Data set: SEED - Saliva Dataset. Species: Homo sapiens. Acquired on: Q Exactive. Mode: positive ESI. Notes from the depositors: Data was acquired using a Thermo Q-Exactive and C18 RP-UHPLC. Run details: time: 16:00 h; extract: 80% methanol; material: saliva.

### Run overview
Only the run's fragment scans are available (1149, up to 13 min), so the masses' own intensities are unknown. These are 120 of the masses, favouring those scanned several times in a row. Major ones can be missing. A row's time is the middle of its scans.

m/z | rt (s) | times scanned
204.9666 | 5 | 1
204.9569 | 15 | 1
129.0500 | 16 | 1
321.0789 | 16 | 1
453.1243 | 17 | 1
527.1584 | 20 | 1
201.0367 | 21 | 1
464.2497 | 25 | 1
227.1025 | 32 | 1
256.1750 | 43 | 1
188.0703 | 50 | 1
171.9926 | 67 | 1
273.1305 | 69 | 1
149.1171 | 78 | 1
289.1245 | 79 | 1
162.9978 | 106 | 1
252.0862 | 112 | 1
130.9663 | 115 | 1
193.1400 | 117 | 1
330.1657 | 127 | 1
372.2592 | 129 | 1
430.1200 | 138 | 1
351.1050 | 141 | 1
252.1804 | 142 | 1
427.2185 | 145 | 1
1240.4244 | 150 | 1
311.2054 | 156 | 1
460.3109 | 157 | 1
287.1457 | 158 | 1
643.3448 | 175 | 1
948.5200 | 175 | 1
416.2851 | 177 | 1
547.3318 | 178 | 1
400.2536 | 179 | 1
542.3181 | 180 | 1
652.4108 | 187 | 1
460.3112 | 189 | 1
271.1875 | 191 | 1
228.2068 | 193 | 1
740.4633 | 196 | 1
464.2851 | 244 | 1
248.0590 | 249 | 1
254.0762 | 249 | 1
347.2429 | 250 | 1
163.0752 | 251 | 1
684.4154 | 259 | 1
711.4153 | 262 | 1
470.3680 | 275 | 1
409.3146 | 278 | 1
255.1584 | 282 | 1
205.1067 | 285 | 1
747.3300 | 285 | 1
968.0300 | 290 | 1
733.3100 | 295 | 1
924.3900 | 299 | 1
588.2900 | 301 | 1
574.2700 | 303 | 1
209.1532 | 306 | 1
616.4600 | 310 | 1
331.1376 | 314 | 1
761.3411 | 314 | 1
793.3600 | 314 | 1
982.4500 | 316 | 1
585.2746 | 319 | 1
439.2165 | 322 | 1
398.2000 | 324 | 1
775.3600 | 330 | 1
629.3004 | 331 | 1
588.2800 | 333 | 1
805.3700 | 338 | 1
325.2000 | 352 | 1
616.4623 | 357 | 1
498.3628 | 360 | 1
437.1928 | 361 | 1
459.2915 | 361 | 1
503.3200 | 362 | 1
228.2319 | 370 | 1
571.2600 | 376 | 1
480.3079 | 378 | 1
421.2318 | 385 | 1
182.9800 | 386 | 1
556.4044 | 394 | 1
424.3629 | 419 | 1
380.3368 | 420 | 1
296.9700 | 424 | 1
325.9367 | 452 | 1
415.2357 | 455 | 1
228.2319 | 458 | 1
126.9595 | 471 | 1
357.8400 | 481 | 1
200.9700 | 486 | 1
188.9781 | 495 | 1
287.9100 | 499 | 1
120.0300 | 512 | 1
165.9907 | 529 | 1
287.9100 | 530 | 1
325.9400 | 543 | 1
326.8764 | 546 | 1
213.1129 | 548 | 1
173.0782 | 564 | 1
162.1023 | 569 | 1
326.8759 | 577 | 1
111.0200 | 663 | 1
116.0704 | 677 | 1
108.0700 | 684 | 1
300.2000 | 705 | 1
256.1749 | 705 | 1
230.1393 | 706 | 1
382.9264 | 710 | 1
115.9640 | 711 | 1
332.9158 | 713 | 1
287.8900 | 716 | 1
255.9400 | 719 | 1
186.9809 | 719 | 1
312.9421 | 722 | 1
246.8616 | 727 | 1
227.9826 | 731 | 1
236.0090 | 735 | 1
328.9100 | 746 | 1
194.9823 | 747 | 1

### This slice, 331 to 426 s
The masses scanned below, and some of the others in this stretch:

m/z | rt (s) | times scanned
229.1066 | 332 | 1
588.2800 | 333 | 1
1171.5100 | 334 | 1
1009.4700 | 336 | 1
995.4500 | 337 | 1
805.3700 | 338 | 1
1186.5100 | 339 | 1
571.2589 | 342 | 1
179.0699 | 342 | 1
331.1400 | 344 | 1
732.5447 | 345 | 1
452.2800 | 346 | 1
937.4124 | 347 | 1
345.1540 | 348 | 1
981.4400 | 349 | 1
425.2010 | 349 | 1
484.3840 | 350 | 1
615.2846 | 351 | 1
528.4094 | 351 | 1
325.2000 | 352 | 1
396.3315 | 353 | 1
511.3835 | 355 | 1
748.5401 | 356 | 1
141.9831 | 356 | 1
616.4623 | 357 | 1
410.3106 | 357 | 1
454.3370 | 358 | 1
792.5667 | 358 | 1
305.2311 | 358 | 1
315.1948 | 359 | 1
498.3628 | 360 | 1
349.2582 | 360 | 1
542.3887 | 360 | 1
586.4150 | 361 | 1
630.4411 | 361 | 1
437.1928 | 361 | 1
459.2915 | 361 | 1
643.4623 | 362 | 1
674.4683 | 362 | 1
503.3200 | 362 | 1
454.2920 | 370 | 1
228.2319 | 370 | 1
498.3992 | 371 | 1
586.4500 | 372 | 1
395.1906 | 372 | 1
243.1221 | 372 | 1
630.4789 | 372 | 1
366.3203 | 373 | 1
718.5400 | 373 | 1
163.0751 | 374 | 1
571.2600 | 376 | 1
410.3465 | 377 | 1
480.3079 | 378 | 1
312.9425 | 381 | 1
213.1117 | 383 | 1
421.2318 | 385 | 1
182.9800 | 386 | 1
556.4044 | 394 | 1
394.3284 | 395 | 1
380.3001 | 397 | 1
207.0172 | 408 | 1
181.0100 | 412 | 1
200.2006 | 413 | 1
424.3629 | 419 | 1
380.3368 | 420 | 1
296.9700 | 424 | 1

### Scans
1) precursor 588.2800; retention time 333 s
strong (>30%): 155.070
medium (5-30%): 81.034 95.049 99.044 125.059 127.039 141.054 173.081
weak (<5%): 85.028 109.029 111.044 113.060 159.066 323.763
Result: Formula candidates: C31H42NO10+, score 0.68. If right, neutral C31H38O10, [M+NH4]+. If C31H42NO10+: assigned ions: 173.081 C8H13O4+, 159.066 C7H11O4+, 155.070 C8H11O3+, 141.054 C7H9O3+, 127.039 C6H7O3+, 125.059 C7H9O2+, 113.060 C6H9O2+, 111.044 C6H7O2+, 109.029 C6H5O2+, 99.044 C5H7O2+, 95.049 C6H7O+, 85.028 C4H5O2+, 81.034 C5H5O+.

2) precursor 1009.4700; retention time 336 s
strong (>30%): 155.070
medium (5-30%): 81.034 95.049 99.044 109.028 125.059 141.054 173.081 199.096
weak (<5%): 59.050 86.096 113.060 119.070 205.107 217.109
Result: Small ions: 173.081 C8H13O4+, 155.070 C8H11O3+, 141.054 C7H9O3+, 125.059 C7H9O2+, 109.028 C6H5O2+, 99.044 C5H7O2+, 95.049 C6H7O+, 81.034 C5H5O+.

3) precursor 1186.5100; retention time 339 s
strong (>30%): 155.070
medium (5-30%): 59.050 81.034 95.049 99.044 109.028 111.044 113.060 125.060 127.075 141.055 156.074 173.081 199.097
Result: Small ions: 155.070 C8H11O3+, 141.055 C7H9O3+, 127.075 C7H11O2+, 125.060 C7H9O2+, 113.060 C6H9O2+, 111.044 C6H7O2+, 109.028 C6H5O2+, 99.044 C5H7O2+, 95.049 C6H7O+, 81.034 C5H5O+, 59.050 C3H7O+.

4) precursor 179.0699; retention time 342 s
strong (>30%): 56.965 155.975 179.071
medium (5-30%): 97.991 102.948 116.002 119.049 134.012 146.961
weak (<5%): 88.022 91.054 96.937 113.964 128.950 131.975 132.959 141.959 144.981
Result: Ion formula probably C10H11O3+. A better scan would help confirm this. Some main peaks are unassigned, so the spectrum may be mixed.

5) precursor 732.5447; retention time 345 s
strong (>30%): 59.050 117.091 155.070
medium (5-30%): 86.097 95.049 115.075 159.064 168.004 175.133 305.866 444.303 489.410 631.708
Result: Tentatively PPG (12), CC(O)COC(C)COC(C)COC(C)COC(C)COC(C)COC(C)COC(C)COC(C)COC(C)COC(C)COC(C)CO (C36H74O13, [M+NH4]+). Estimated probability 0.50.
Peak assignments:
- 175.133 = C9H19O3+
- 159.064 = C7H11O4+
- 155.070 = C8H11O3+
- 117.091 = C6H13O2+
- 115.075 = C6H11O2+
- 95.049 = C6H7O+
- 59.050 = C3H7O+
Ranked candidates for C36H74O13 [M+NH4]+:
- PPG (12), CC(O)COC(C)COC(C)COC(C)COC(C)COC(C)COC(C)COC(C)COC(C)COC(C)COC(C)COC(C)CO, p=0.50
- other, p=0.50

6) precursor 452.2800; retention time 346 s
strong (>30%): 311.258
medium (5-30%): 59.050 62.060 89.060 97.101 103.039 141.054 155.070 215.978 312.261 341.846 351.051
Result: Formula candidates: C28H38NO4+, score 0.20. Small ions: 141.054 C7H9O3+, 103.039 C4H7O3+, 97.101 C7H13+, 89.060 C4H9O2+, 62.060 C2H8NO+.

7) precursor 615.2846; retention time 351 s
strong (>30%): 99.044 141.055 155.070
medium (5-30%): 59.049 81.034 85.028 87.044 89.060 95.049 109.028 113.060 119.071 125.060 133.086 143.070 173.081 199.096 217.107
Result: Ion formula probably C26H47O16+. This ion alone may not settle the call. Estimated probability 0.61.
Peak assignments:
- 217.107 = C10H17O5+
- 199.096 = C10H15O4+
- 173.081 = C8H13O4+
- 155.070 = C8H11O3+
- 143.070 = C7H11O3+
- 141.055 = C7H9O3+
- 133.086 = C6H13O3+
- 125.060 = C7H9O2+
- 119.071 = C5H11O3+
- 113.060 = C6H9O2+
- 109.028 = C6H5O2+
- 99.044 = C5H7O2+
- 95.049 = C6H7O+
- 89.060 = C4H9O2+
- 87.044 = C4H7O2+
- 85.028 = C4H5O2+
- 81.034 = C5H5O+
- 59.049 = C3H7O+

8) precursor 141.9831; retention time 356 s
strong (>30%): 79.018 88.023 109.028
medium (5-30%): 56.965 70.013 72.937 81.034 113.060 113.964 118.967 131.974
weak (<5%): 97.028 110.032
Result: Small ions: 79.018 C5H3O+.

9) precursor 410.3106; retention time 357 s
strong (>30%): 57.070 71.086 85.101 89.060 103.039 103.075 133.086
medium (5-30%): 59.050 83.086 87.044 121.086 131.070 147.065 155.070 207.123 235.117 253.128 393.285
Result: Likely 2-[2-[2-[2-(2-decoxyethoxy)ethoxy]ethoxy]ethoxy]acetic acid, CCCCCCCCCCOCCOCCOCCOCCOCC(=O)O or a close isomer (C20H40O7, [M+NH4]+). Estimated probability 0.71.
Peak assignments:
- 393.285 = C20H41O7+ (NH3 lost)
- 253.128 = C10H21O7+
- 207.123 = C9H19O5+
- 155.070 = C8H11O3+
- 147.065 = C6H11O4+
- 133.086 = C6H13O3+
- 131.070 = C6H11O3+
- 121.086 = C5H13O3+
- 103.075 = C5H11O2+
- 103.039 = C4H7O3+
- 89.060 = C4H9O2+
- 87.044 = C4H7O2+
- 85.101 = C6H13+
- 83.086 = C6H11+
- 71.086 = C5H11+
- 59.050 = C3H7O+
- 57.070 = C4H9+

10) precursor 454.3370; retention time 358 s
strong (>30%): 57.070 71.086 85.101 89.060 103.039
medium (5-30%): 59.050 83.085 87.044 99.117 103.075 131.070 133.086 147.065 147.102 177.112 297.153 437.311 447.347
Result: [M+NH4]+ of C22H44O8; a weak lead is CCCCCCCCCCOCCOCCOCCOCCOCCOCC(=O)O or something close to it. Estimated probability 0.56.
Peak assignments:
- 437.311 = C22H45O8+ (NH3 lost)
- 297.153 = C12H25O8+
- 177.112 = C8H17O4+
- 147.102 = C7H15O3+
- 147.065 = C6H11O4+
- 133.086 = C6H13O3+
- 131.070 = C6H11O3+
- 103.075 = C5H11O2+
- 103.039 = C4H7O3+
- 99.117 = C7H15+
- 89.060 = C4H9O2+
- 87.044 = C4H7O2+
- 85.101 = C6H13+
- 83.085 = C6H11+
- 71.086 = C5H11+
- 59.050 = C3H7O+
- 57.070 = C4H9+

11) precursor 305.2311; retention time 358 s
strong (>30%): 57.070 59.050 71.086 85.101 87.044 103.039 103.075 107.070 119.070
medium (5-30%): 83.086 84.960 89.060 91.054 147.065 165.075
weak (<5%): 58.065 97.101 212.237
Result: Ion formula probably C16H33O5+. Estimated probability 0.62.
Peak assignments:
- 165.075 = C6H13O5+
- 147.065 = C6H11O4+
- 119.070 = C5H11O3+
- 107.070 = C4H11O3+
- 103.075 = C5H11O2+
- 103.039 = C4H7O3+
- 97.101 = C7H13+
- 91.054 = C7H7+
- 89.060 = C4H9O2+
- 87.044 = C4H7O2+
- 85.101 = C6H13+
- 83.086 = C6H11+
- 71.086 = C5H11+
- 59.050 = C3H7O+
- 57.070 = C4H9+
Ranked candidates for C16H32O5 [M+H]+:
- 2-[2-(2-decoxyethoxy)ethoxy]acetic acid, CCCCCCCCCCOCCOCCOCC(=O)O (in silico), p=0.15
- other, p=0.85

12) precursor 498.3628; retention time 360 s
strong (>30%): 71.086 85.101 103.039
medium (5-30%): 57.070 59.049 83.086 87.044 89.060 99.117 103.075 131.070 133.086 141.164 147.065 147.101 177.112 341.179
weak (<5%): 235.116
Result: Likely CCCCCCCCCCOCCOCCOCCOCCOCCOCCOCC(=O)O or a close isomer (C24H48O9, [M+NH4]+). Estimated probability 0.71. Class: Carboxylic acids and derivatives.
Peak assignments:
- 341.179 = C14H29O9+
- 177.112 = C8H17O4+
- 147.101 = C7H15O3+
- 147.065 = C6H11O4+
- 141.164 = C10H21+
- 133.086 = C6H13O3+
- 131.070 = C6H11O3+
- 103.075 = C5H11O2+
- 103.039 = C4H7O3+
- 99.117 = C7H15+
- 89.060 = C4H9O2+
- 87.044 = C4H7O2+
- 85.101 = C6H13+
- 83.086 = C6H11+
- 71.086 = C5H11+
- 59.049 = C3H7O+
- 57.070 = C4H9+

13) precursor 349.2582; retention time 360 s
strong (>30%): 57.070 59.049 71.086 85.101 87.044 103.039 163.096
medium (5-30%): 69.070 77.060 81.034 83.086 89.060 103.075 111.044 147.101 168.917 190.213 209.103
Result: Likely magnesium adduct ion: MgC18H35N3O2+. Estimated probability 0.54.

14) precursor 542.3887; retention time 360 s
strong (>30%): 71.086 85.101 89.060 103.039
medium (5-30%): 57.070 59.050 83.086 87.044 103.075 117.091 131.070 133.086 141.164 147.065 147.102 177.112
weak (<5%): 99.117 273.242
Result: [M+NH4]+ of C26H52O10; a weak lead is CCCCCCCCCCOCCOCCOCCOCCOCCOCCOCCOCC(=O)O or something close to it. Estimated probability 0.69. Class: Carboxylic acids and derivatives.
Peak assignments:
- 273.242 = C16H33O3+
- 177.112 = C8H17O4+
- 147.102 = C7H15O3+
- 147.065 = C6H11O4+
- 141.164 = C10H21+
- 133.086 = C6H13O3+
- 131.070 = C6H11O3+
- 117.091 = C6H13O2+
- 103.075 = C5H11O2+
- 103.039 = C4H7O3+
- 99.117 = C7H15+
- 89.060 = C4H9O2+
- 87.044 = C4H7O2+
- 85.101 = C6H13+
- 83.086 = C6H11+
- 71.086 = C5H11+
- 59.050 = C3H7O+
- 57.070 = C4H9+

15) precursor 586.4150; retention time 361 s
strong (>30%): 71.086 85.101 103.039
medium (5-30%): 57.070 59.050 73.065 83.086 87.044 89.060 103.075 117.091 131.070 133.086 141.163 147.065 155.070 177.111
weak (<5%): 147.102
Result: [M+NH4]+ of C28H56O11; a weak lead is CCCCCCCCCCOCCOCCOCCOCCOCCOCCOCCOCCOCC(=O)O or something close to it. Estimated probability 0.69.
Peak assignments:
- 177.111 = C8H17O4+
- 155.070 = C8H11O3+
- 147.102 = C7H15O3+
- 147.065 = C6H11O4+
- 141.163 = C10H21+
- 133.086 = C6H13O3+
- 131.070 = C6H11O3+
- 117.091 = C6H13O2+
- 103.075 = C5H11O2+
- 103.039 = C4H7O3+
- 89.060 = C4H9O2+
- 87.044 = C4H7O2+
- 85.101 = C6H13+
- 83.086 = C6H11+
- 73.065 = C4H9O+
- 71.086 = C5H11+
- 59.050 = C3H7O+
- 57.070 = C4H9+

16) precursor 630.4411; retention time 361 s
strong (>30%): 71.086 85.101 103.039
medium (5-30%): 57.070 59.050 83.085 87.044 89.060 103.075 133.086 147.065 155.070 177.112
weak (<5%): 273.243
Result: [M+NH4]+ of C30H60O12; a weak lead is CCCCCCCCCCOCCOCCOCCOCCOCCOCCOCCOCCOCCOCC(=O)O or something close to it. Estimated probability 0.70.
Peak assignments:
- 273.243 = C16H33O3+
- 177.112 = C8H17O4+
- 155.070 = C8H11O3+
- 147.065 = C6H11O4+
- 133.086 = C6H13O3+
- 103.075 = C5H11O2+
- 103.039 = C4H7O3+
- 89.060 = C4H9O2+
- 87.044 = C4H7O2+
- 85.101 = C6H13+
- 83.085 = C6H11+
- 71.086 = C5H11+
- 59.050 = C3H7O+
- 57.070 = C4H9+

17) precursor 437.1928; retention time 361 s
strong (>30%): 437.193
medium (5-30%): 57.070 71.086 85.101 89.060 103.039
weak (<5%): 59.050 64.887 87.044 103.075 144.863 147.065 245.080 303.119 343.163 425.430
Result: Ion formula probably C24H30NaO6+. A better scan would help confirm this. Estimated probability 0.79.
Peak assignments:
- 437.193 = precursor
- 303.119 = C15H20NaO5+
- 147.065 = C6H11O4+
- 103.075 = C5H11O2+
- 103.039 = C4H7O3+
- 87.044 = C4H7O2+
- 85.101 = C6H13+
- 71.086 = C5H11+
- 59.050 = C3H7O+
- 57.070 = C4H9+
Ranked candidates for C24H30O6 [M+Na]+:
- Dimethyldibenzylidene sorbitol, Cc1ccc(C2OC3COC(c4ccc(C)c(C)c4)OC3C(C(O)CO)O2)cc1C, p=0.10
- CCc1ccc(C2OC3COC(c4ccc(CC)cc4)OC3C(C(O)CO)O2)cc1, p=0.04
- other, p=0.86

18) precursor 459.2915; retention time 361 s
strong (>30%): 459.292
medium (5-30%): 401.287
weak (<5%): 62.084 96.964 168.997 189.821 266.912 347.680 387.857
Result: Appears at about the same time as scan 10, and together they fit one molecule, C22H44O8, as [M+NH4]+ there and [M+Na]+ here. That would make the ion C22H44NaO8+.
Peak assignments:
- 459.292 = precursor
- 401.287 = C20H42NaO6+ (C2H2O2 lost)

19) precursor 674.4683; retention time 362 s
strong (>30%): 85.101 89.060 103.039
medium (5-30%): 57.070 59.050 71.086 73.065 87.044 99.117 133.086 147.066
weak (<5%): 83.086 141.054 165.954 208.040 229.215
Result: [M+NH4]+ of C32H64O13; a weak lead is CCCCCCCCCCOCCOCCOCCOCCOCCOCCOCCOCCOCCOCCOCC(=O)O or something close to it. Estimated probability 0.63.
Peak assignments:
- 229.215 = C14H29O2+
- 147.066 = C6H11O4+
- 141.054 = C7H9O3+
- 133.086 = C6H13O3+
- 103.039 = C4H7O3+
- 99.117 = C7H15+
- 89.060 = C4H9O2+
- 87.044 = C4H7O2+
- 85.101 = C6H13+
- 83.086 = C6H11+
- 73.065 = C4H9O+
- 71.086 = C5H11+
- 59.050 = C3H7O+
- 57.070 = C4H9+

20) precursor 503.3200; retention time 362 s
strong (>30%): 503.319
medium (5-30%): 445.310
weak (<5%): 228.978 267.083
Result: Elutes with scan 12, and the two masses fit one molecule, C24H48O9, as [M+NH4]+ there and [M+Na]+ here. That would make the ion C24H48NaO9+.

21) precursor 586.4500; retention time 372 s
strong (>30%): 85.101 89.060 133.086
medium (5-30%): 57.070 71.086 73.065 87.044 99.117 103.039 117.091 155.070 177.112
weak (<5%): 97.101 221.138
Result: [M+NH4]+ of C29H60O10; a weak lead is CCCCCCCCCCCOCCOCCOCCOCCOCCOCCOCCOCCOCCO or something close to it. Estimated probability 0.52.
Peak assignments:
- 221.138 = C10H21O5+
- 177.112 = C8H17O4+
- 155.070 = C8H11O3+
- 133.086 = C6H13O3+
- 117.091 = C6H13O2+
- 103.039 = C4H7O3+
- 99.117 = C7H15+
- 97.101 = C7H13+
- 89.060 = C4H9O2+
- 87.044 = C4H7O2+
- 85.101 = C6H13+
- 73.065 = C4H9O+
- 71.086 = C5H11+
- 57.070 = C4H9+

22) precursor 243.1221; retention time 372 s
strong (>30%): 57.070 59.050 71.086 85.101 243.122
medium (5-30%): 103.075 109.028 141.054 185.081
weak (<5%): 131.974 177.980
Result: Ion formula probably C12H19O5+. Estimated probability 0.51.
Peak assignments:
- 243.122 = precursor
- 185.081 = C9H13O4+ (C3H6O lost)
- 141.054 = C7H9O3+
- 109.028 = C6H5O2+
- 103.075 = C5H11O2+
- 85.101 = C6H13+
- 71.086 = C5H11+
- 59.050 = C3H7O+
- 57.070 = C4H9+

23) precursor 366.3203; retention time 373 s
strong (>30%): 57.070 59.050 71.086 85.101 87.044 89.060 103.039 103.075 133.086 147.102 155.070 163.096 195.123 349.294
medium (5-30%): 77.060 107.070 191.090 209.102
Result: Ion C19H44NO5+, likely [M+NH4]+ of C19H40O5; structure open. A better scan would help confirm this. Estimated probability 0.81.
Peak assignments:
- 349.294 = C19H41O5+ (NH3 lost)
- 195.123 = C8H19O5+
- 163.096 = C7H15O4+
- 147.102 = C7H15O3+
- 107.070 = C4H11O3+
- 103.075 = C5H11O2+
- 103.039 = C4H7O3+
- 87.044 = C4H7O2+
- 85.101 = C6H13+
- 77.060 = C3H9O2+
- 71.086 = C5H11+
- 59.050 = C3H7O+
- 57.070 = C4H9+
Ranked candidates for C19H40O5 [M+NH4]+:
- 2-[2-[2-(2-undecoxyethoxy)ethoxy]ethoxy]ethanol, CCCCCCCCCCCOCCOCCOCCOCCO, p=0.22
- 2-[2-[2-[2-(3-methyldecoxy)ethoxy]ethoxy]ethoxy]ethanol, CCCCCCCC(C)CCOCCOCCOCCOCCO, p=0.05
- 2-[2-[2-[2-(8-methyldecoxy)ethoxy]ethoxy]ethoxy]ethanol, CCC(C)CCCCCCCOCCOCCOCCOCCO, p=0.04
- other, p=0.69

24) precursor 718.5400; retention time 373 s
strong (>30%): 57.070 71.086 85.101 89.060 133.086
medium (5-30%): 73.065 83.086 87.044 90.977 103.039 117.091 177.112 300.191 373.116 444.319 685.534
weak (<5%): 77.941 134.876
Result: Small ions: 133.086 C6H13O3+, 117.091 C6H13O2+, 103.039 C4H7O3+, 89.060 C4H9O2+, 87.044 C4H7O2+, 85.101 C6H13+, 83.086 C6H11+, 73.065 C4H9O+, 71.086 C5H11+, 57.070 C4H9+.

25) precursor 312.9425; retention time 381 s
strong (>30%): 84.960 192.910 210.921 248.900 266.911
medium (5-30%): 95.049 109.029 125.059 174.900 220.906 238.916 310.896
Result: Reads as inorganic or metal-containing ion. Estimated probability 0.80.

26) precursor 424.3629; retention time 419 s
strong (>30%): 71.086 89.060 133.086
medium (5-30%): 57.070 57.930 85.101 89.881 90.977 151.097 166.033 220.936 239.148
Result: [M+NH4]+ of C22H46O6; a weak lead is Laureth-5, CCCCCCCCCCCCOCCOCCOCCOCCOCCO or something close to it. Estimated probability 0.67.
Peak assignments:
- 239.148 = C10H23O6+
- 151.097 = C6H15O4+
- 85.101 = C6H13+
- 71.086 = C5H11+
- 57.070 = C4H9+

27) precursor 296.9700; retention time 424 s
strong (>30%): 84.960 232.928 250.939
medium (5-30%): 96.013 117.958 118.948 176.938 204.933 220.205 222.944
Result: Reads as inorganic or metal-containing ion. Estimated probability 0.80.

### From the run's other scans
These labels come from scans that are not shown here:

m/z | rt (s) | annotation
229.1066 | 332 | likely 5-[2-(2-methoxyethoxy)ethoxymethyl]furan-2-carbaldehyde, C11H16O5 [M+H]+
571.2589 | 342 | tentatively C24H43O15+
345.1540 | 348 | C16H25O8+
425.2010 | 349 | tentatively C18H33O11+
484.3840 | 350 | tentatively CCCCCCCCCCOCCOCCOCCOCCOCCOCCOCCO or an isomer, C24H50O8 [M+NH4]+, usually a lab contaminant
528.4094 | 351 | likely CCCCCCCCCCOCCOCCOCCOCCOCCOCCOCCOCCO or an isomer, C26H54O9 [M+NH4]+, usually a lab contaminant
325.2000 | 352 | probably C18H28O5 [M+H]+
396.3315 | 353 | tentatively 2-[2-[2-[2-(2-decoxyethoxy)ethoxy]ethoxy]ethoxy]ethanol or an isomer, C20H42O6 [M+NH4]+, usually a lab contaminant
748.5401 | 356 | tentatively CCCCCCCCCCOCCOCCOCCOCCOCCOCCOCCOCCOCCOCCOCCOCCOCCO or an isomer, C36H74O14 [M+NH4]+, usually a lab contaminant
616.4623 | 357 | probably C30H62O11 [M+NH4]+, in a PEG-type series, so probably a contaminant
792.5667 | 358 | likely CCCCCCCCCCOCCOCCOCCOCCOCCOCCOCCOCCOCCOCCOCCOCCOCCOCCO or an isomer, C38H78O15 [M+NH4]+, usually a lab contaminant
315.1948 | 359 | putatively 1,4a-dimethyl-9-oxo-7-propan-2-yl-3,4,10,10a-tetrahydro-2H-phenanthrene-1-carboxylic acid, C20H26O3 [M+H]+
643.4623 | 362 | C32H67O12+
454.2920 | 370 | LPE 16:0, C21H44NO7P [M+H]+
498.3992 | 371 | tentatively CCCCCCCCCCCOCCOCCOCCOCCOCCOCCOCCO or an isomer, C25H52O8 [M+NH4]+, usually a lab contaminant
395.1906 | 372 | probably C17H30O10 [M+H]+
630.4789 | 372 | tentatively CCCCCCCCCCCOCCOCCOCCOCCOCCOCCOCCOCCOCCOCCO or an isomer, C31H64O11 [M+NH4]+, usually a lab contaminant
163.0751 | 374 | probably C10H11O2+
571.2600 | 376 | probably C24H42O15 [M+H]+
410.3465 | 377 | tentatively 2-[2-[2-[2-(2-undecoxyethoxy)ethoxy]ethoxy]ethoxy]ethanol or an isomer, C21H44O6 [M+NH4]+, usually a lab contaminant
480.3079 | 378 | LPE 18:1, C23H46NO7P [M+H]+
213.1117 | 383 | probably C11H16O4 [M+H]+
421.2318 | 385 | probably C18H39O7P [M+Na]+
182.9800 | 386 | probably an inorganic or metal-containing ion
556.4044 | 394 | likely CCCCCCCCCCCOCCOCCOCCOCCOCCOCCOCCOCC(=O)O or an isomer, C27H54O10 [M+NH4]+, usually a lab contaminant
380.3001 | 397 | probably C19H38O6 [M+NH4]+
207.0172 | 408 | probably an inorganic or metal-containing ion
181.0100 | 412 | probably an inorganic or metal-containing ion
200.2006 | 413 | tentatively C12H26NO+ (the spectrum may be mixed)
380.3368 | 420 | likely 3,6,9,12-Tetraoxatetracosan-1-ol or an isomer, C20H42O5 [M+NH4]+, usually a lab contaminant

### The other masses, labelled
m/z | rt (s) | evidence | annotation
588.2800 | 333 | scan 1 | not assigned
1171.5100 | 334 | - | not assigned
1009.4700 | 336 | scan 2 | not assigned
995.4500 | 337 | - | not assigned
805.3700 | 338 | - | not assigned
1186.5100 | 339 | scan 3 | not assigned
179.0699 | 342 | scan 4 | tentatively C10H11O3+ (the spectrum may be mixed)
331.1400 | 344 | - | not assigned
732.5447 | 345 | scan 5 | tentatively PPG (12), C36H74O13 [M+NH4]+, usually a lab contaminant
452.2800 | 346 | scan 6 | not assigned
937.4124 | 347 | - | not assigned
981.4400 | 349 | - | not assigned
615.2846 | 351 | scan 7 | tentatively C26H47O16+
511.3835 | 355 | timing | probably [M+H]+ of the molecule that gives 528.4094 (likely CCCCCCCCCCOCCOCCOCCOCCOCCOCCOCCOCCO or an isomer), usually a lab contaminant
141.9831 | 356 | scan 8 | not assigned
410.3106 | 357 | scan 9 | likely 2-[2-[2-[2-(2-decoxyethoxy)ethoxy]ethoxy]ethoxy]acetic acid or an isomer, C20H40O7 [M+NH4]+, usually a lab contaminant
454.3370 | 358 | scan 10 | tentatively CCCCCCCCCCOCCOCCOCCOCCOCCOCC(=O)O or an isomer, C22H44O8 [M+NH4]+, usually a lab contaminant
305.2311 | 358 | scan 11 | tentatively C16H33O5+
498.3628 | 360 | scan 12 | likely CCCCCCCCCCOCCOCCOCCOCCOCCOCCOCC(=O)O or an isomer, C24H48O9 [M+NH4]+, usually a lab contaminant
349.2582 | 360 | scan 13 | probably a magnesium adduct ion
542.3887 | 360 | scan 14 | tentatively CCCCCCCCCCOCCOCCOCCOCCOCCOCCOCCOCC(=O)O or an isomer, C26H52O10 [M+NH4]+, usually a lab contaminant
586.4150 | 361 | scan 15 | tentatively CCCCCCCCCCOCCOCCOCCOCCOCCOCCOCCOCCOCC(=O)O or an isomer, C28H56O11 [M+NH4]+, usually a lab contaminant
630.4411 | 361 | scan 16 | tentatively CCCCCCCCCCOCCOCCOCCOCCOCCOCCOCCOCCOCCOCC(=O)O or an isomer, C30H60O12 [M+NH4]+, usually a lab contaminant
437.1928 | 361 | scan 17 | tentatively C24H30NaO6+
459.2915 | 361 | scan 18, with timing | probably [M+Na]+ of the molecule that gives 454.3370 (tentatively CCCCCCCCCCOCCOCCOCCOCCOCCOCC(=O)O or an isomer), usually a lab contaminant
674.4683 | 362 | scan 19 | tentatively CCCCCCCCCCOCCOCCOCCOCCOCCOCCOCCOCCOCCOCCOCC(=O)O or an isomer, C32H64O13 [M+NH4]+, usually a lab contaminant
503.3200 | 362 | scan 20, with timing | probably [M+Na]+ of the molecule that gives 498.3628 (likely CCCCCCCCCCOCCOCCOCCOCCOCCOCCOCC(=O)O or an isomer), usually a lab contaminant
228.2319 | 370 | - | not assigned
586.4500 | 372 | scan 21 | tentatively CCCCCCCCCCCOCCOCCOCCOCCOCCOCCOCCOCCOCCO or an isomer, C29H60O10 [M+NH4]+, usually a lab contaminant
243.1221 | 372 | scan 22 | tentatively C12H19O5+
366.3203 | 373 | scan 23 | probably C19H40O5 [M+NH4]+, in a PEG-type series, so probably a contaminant
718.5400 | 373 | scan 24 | not assigned
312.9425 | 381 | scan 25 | probably an inorganic or metal-containing ion
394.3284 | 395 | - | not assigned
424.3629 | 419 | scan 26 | tentatively Laureth-5 or an isomer, C22H46O6 [M+NH4]+, usually a lab contaminant
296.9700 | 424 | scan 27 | probably an inorganic or metal-containing ion

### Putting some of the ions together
- At 351 s, 2 masses probably come from one molecule, likely CCCCCCCCCCOCCOCCOCCOCCOCCOCCOCCOCCO or an isomer (C26H54O9), usually a lab contaminant: 528.4094 [M+NH4]+ and 511.3835 [M+H]+.
- At 358 s, 2 masses probably come from one molecule, tentatively CCCCCCCCCCOCCOCCOCCOCCOCCOCC(=O)O or an isomer (C22H44O8), usually a lab contaminant: 454.3370 [M+NH4]+ and 459.2915 [M+Na]+.
- At 360 s, 2 masses probably come from one molecule, likely CCCCCCCCCCOCCOCCOCCOCCOCCOCCOCC(=O)O or an isomer (C24H48O9), usually a lab contaminant: 498.3628 [M+NH4]+ and 503.3200 [M+Na]+.